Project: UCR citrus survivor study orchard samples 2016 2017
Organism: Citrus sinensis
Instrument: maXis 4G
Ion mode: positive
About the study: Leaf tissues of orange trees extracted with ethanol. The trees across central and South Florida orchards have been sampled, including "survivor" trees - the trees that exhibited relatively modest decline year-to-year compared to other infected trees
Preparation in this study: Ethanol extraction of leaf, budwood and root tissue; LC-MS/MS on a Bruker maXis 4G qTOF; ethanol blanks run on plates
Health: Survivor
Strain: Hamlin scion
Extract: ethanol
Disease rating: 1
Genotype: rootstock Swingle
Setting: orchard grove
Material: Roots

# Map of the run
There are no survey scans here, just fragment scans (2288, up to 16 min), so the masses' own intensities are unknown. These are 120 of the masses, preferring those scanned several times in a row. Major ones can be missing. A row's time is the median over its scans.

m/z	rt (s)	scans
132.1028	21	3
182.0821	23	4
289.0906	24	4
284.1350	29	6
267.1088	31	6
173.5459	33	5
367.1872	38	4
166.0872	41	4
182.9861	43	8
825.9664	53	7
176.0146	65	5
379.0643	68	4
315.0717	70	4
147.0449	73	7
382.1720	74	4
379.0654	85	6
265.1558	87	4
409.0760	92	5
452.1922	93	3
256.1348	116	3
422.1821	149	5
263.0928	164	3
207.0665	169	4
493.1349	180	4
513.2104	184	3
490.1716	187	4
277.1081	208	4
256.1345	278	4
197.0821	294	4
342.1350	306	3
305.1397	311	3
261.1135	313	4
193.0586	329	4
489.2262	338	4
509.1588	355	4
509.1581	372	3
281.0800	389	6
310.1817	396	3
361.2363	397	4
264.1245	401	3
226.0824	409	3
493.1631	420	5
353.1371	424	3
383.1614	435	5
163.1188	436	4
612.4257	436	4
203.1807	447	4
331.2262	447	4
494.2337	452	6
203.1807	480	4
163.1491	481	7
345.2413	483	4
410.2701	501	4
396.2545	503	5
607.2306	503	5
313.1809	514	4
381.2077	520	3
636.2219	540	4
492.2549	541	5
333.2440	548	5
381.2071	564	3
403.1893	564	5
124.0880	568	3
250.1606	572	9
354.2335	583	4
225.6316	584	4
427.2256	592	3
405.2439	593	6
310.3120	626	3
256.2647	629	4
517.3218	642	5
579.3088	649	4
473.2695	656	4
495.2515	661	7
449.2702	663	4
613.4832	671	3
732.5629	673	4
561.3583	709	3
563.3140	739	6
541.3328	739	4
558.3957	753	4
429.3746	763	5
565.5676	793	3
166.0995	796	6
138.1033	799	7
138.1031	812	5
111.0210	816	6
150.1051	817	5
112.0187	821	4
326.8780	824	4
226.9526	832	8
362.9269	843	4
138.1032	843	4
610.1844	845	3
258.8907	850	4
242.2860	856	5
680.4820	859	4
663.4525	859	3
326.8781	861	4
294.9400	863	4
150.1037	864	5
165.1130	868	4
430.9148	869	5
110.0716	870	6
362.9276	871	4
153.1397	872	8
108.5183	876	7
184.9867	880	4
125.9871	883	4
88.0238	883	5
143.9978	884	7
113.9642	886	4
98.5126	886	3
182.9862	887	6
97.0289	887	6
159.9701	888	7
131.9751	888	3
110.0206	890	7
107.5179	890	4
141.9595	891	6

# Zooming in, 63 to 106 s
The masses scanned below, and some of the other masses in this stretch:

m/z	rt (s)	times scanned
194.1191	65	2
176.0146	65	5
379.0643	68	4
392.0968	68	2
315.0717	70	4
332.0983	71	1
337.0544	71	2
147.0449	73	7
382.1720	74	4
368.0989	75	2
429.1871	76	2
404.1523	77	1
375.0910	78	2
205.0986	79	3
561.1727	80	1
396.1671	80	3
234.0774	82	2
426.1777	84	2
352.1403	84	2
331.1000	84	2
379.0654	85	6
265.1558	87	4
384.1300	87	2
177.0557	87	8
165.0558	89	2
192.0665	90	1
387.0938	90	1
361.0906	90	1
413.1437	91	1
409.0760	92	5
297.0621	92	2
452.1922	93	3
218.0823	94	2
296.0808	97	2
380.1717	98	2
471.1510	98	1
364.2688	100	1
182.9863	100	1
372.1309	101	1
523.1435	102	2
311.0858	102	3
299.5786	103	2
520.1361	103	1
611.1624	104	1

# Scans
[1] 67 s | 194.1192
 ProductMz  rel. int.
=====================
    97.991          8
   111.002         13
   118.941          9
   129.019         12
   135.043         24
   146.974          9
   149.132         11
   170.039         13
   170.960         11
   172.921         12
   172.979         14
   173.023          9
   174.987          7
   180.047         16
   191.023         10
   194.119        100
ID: Best ion formula, uncertain: C11H16NO2+. This scan alone may not settle the call.

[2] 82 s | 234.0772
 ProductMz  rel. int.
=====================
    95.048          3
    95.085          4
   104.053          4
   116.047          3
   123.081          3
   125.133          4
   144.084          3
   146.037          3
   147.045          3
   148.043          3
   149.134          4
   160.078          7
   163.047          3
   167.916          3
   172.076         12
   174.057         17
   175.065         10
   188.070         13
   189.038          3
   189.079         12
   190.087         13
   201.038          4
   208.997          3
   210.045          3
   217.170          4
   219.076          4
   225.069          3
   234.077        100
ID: Best ion formula, uncertain: C12H12NO4+.

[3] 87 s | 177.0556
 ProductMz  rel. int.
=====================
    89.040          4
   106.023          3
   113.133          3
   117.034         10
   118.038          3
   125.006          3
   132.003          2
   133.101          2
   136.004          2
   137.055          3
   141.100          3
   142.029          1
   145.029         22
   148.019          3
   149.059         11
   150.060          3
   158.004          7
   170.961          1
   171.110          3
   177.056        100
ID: Likely formula C10H8O3 ([M+H]+, ion C10H9O3+). (p = 0.90).
Peak formulas, by exact mass: 177.056 precursor | 149.059 C9H9O2+ (loss of CO) | 145.029 C9H5O2+ (loss of CH4O) | 117.034 C8H5O+ (loss of C2H4O2)

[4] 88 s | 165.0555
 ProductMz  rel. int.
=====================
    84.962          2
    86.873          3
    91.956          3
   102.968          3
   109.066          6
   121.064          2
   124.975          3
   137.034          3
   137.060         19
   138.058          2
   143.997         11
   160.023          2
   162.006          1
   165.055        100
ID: Ion formula C9H9O3+; adduct and structure open. (p = 1.00).
Peak formulas, by exact mass: 165.055 precursor | 137.060 C8H9O2+ (loss of CO) | 121.064 C8H9O+ (loss of CO2) | 109.066 C7H9O+ (loss of C2O2)

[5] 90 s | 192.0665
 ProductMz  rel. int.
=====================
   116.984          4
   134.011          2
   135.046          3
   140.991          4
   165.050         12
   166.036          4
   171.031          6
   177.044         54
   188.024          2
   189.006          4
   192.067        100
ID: Ion formula C10H10NO3+; adduct and structure open. This scan alone may not settle the call.

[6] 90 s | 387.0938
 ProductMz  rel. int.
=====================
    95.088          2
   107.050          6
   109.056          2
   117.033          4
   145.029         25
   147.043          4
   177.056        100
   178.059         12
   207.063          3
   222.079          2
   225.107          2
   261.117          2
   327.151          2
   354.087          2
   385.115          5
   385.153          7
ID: Likely formula C16H18O11 ([M+H]+, ion C16H19O11+). This scan alone may not settle the call. (p = 0.92).
Peak formulas, by exact mass: 177.056 C10H9O3+ | 147.043 C9H7O2+ | 145.029 C9H5O2+ | 117.033 C8H5O+ | 107.050 C7H7O+
Ranked candidates for C16H18O11 [M+H]+: O-Feruloylgalactaric acid, COc1cc(C=CC(=O)OC(C(=O)O)C(O)C(O)C(O)C(=O)O)ccc1O, p=0.26 | other, p=0.74

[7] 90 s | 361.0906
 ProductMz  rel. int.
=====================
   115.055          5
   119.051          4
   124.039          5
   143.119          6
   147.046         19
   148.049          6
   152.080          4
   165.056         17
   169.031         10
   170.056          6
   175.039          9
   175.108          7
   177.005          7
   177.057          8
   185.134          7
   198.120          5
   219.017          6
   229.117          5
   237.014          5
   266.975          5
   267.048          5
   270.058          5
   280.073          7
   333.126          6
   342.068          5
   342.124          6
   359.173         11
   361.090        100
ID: Ion formula C16H18NaO8+; adduct and structure open. This scan alone may not settle the call.

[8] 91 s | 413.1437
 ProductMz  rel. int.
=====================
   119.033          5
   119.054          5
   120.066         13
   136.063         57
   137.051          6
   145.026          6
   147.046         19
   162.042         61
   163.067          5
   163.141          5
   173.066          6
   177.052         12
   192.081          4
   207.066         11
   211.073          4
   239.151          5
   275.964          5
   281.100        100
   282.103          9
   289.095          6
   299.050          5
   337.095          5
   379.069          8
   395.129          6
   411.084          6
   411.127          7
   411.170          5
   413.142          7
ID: Likely N6-Threonylcarbamoyladenosine, CC(O)C(NC(=O)Nc1ncnc2c1ncn2C1OC(CO)C(O)C1O)C(=O)O (C15H20N6O8, [M+H]+). (p = 0.75). Class: Purine nucleosides.
Peak formulas, by exact mass: 413.142 precursor | 395.129 C15H19N6O7+ (loss of H2O) | 289.095 C13H13N4O4+ | 239.151 C11H19N4O2+ | 177.052 C6H5N6O+ | 173.066 C5H9N4O3+ | 162.042 C6H4N5O+ | 120.066 C4H10NO3+ | 119.033 C4H7O4+
Ranked candidates for C15H20N6O8 [M+H]+: N6-Threonylcarbamoyladenosine, CC(O)C(NC(=O)Nc1ncnc2c1ncn2C1OC(CO)C(O)C1O)C(=O)O, p=0.75 | other, p=0.25

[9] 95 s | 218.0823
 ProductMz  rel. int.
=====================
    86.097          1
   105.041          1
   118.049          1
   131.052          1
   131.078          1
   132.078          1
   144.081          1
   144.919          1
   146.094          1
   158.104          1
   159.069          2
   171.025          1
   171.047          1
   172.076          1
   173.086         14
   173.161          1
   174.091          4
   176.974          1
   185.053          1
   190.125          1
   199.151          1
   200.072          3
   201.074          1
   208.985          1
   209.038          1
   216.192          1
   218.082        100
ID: Ion formula C12H12NO3+; adduct and structure open. This scan alone may not settle the call.

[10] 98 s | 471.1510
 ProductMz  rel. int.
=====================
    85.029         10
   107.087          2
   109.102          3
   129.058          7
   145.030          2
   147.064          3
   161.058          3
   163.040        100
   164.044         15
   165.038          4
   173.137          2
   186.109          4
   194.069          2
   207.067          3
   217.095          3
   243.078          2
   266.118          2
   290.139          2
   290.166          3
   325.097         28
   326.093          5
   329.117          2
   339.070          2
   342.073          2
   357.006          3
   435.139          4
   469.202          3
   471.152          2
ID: Likely formula C21H26O12 ([M+H]+, ion C21H27O12+). This scan alone may not settle the call. (p = 0.74).
Peak formulas, by exact mass: 471.152 precursor | 163.040 C9H7O3+ | 85.029 C4H5O2+

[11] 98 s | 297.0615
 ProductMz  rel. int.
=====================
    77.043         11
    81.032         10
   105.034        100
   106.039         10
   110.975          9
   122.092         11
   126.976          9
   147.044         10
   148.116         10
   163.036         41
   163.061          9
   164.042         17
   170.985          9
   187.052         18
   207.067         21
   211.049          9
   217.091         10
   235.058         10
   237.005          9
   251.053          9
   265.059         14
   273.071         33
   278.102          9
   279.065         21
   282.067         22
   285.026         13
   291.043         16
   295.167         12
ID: Best ion formula, uncertain: C13H13O8+. This scan alone may not settle the call. Much of the strong signal is not assigned to this ion.

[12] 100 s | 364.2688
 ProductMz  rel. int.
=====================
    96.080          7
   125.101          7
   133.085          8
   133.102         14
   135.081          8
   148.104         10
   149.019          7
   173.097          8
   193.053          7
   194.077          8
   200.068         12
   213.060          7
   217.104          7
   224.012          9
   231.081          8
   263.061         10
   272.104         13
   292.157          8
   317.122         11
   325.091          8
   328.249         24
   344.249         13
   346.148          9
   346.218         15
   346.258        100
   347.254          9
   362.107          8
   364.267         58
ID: Best ion formula, uncertain: C18H38NO6+. (p = 0.55).
Peak formulas, by exact mass: 364.267 precursor | 346.258 C18H36NO5+ (loss of H2O) | 328.249 C18H34NO4+ (loss of 2 H2O) | 173.097 C12H13O+ | 135.081 C9H11O+ | 133.102 C10H13+ | 133.085 C6H13O3+ | 96.080 C6H10N+
Ranked candidates for C18H37NO6 [M+H]+: N-dodecyl-2,3,4,5,6-pentahydroxyhexanamide, CCCCCCCCCCCCNC(=O)C(O)C(O)C(O)C(O)CO, p=0.14 | other, p=0.86

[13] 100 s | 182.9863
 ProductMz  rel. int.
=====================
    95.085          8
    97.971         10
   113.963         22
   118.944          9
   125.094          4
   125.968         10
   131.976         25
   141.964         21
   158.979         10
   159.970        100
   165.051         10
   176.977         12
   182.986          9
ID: Likely inorganic or metal-containing ion. (p = 0.80)

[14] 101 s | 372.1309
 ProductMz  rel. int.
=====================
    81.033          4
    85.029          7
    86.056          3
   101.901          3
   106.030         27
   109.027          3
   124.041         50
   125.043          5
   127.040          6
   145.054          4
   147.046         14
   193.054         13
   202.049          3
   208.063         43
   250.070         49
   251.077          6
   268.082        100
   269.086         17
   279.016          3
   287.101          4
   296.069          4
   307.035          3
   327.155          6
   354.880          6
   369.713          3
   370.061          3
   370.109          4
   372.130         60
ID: Likely formula C16H21NO9 ([M+H]+, ion C16H22NO9+). (p = 0.95).
Peak formulas, by exact mass: 372.130 precursor | 268.082 C12H14NO6+ | 251.077 C9H15O8+ | 250.070 C12H12NO5+ | 127.040 C6H7O3+ | 106.030 C6H4NO+ | 85.029 C4H5O2+
Ranked candidates for C16H21NO9 [M+H]+: CC(C)(OC1OC(COC(=O)c2cccnc2)C(O)C(O)C1O)C(=O)O (in silico), p=0.13 | other, p=0.87

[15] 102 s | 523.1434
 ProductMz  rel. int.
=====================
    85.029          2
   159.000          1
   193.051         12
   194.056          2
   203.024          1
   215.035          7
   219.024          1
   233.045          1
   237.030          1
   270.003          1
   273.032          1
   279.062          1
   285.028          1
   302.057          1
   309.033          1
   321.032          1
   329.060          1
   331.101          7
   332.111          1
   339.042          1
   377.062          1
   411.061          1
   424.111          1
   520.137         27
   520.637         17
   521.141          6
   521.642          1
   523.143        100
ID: Ion formula C22H28NaO13+; adduct and structure open.

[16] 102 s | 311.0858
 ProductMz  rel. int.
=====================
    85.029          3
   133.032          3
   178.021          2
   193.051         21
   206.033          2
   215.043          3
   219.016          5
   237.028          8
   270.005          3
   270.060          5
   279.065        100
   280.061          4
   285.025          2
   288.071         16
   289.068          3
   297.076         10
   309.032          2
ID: Likely metal adduct ion. (p = 0.61)

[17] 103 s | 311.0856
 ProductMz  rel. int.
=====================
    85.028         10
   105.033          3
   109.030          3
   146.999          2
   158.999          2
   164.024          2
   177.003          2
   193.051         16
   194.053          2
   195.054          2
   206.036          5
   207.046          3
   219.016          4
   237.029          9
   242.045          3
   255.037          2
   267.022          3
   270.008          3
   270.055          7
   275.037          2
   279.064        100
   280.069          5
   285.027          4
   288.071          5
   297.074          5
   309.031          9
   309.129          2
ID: Likely metal adduct ion. (p = 0.61)

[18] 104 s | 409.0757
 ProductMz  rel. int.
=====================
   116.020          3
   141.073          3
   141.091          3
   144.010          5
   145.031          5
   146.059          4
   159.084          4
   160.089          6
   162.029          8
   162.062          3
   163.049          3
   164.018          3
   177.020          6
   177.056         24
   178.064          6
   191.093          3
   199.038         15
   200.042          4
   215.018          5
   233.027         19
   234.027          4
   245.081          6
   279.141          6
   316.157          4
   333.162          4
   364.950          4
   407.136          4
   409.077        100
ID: This mass peaks at the same time as that of scan 6, and together they fit one molecule, C16H18O11, as [M+H]+ there and [M+Na]+ here. Likely O-Feruloylgalactaric acid, COc1cc(C=CC(=O)OC(C(=O)O)C(O)C(O)C(O)C(=O)O)ccc1O or a close isomer (C16H18O11, [M+Na]+). This scan alone may not settle the call. (p = 0.84).
Peak formulas, by exact mass: 409.077 precursor | 245.081 C14H13O4+ | 191.093 C8H15O5+ | 177.056 C10H9O3+ | 141.091 C8H13O2+
Ranked candidates for C16H18O11 [M+Na]+: O-Feruloylgalactaric acid, COc1cc(C=CC(=O)OC(C(=O)O)C(O)C(O)C(O)C(=O)O)ccc1O, p=0.47 | other, p=0.53

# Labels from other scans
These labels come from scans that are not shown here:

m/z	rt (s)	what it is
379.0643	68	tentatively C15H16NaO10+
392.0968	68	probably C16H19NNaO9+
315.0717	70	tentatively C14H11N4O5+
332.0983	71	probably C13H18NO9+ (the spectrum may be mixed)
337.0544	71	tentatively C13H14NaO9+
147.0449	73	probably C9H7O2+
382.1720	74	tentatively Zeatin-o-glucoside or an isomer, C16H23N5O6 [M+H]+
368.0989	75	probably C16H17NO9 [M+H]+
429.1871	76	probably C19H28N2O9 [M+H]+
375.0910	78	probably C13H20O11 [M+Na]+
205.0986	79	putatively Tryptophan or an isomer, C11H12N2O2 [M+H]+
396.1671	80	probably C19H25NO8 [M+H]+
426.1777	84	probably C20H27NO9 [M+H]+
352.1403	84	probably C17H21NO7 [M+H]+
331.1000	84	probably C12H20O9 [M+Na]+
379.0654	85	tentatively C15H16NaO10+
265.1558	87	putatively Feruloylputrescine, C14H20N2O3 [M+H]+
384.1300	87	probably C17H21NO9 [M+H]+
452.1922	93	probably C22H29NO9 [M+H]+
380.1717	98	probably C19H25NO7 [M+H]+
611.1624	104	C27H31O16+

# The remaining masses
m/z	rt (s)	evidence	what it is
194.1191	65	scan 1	tentatively C11H16NO2+
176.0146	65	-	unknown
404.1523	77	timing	probably [M+Na]+ of the molecule that gives 382.1720 (tentatively Zeatin-o-glucoside or an isomer)
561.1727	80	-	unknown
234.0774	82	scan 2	tentatively C12H12NO4+
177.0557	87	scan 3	probably C10H8O3 [M+H]+
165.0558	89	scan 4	C9H9O3+
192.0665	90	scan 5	probably C10H10NO3+
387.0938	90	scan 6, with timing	probably [M+H]+ of the molecule that gives 409.0760 (likely O-Feruloylgalactaric acid or an isomer)
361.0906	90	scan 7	probably C16H18NaO8+
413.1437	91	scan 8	likely N6-Threonylcarbamoyladenosine, C15H20N6O8 [M+H]+
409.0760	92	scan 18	likely O-Feruloylgalactaric acid or an isomer, C16H18O11 [M+Na]+
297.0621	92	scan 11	tentatively C13H13O8+ (the spectrum may be mixed)
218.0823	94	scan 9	probably C12H12NO3+
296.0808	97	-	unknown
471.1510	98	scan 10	probably C21H26O12 [M+H]+
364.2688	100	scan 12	tentatively C18H38NO6+
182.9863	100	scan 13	probably an inorganic or metal-containing ion
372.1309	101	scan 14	probably C16H21NO9 [M+H]+
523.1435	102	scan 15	probably C22H28NaO13+
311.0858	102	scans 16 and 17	probably a metal adduct ion
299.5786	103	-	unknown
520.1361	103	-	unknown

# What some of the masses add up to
- At 74 s, 2 masses probably come from one molecule, tentatively Zeatin-o-glucoside or an isomer (C16H23N5O6): 382.1720 [M+H]+ and 404.1523 [M+Na]+.
- At 92 s, 2 masses probably come from one molecule, likely O-Feruloylgalactaric acid or an isomer (C16H18O11): 409.0760 [M+Na]+ and 387.0938 [M+H]+.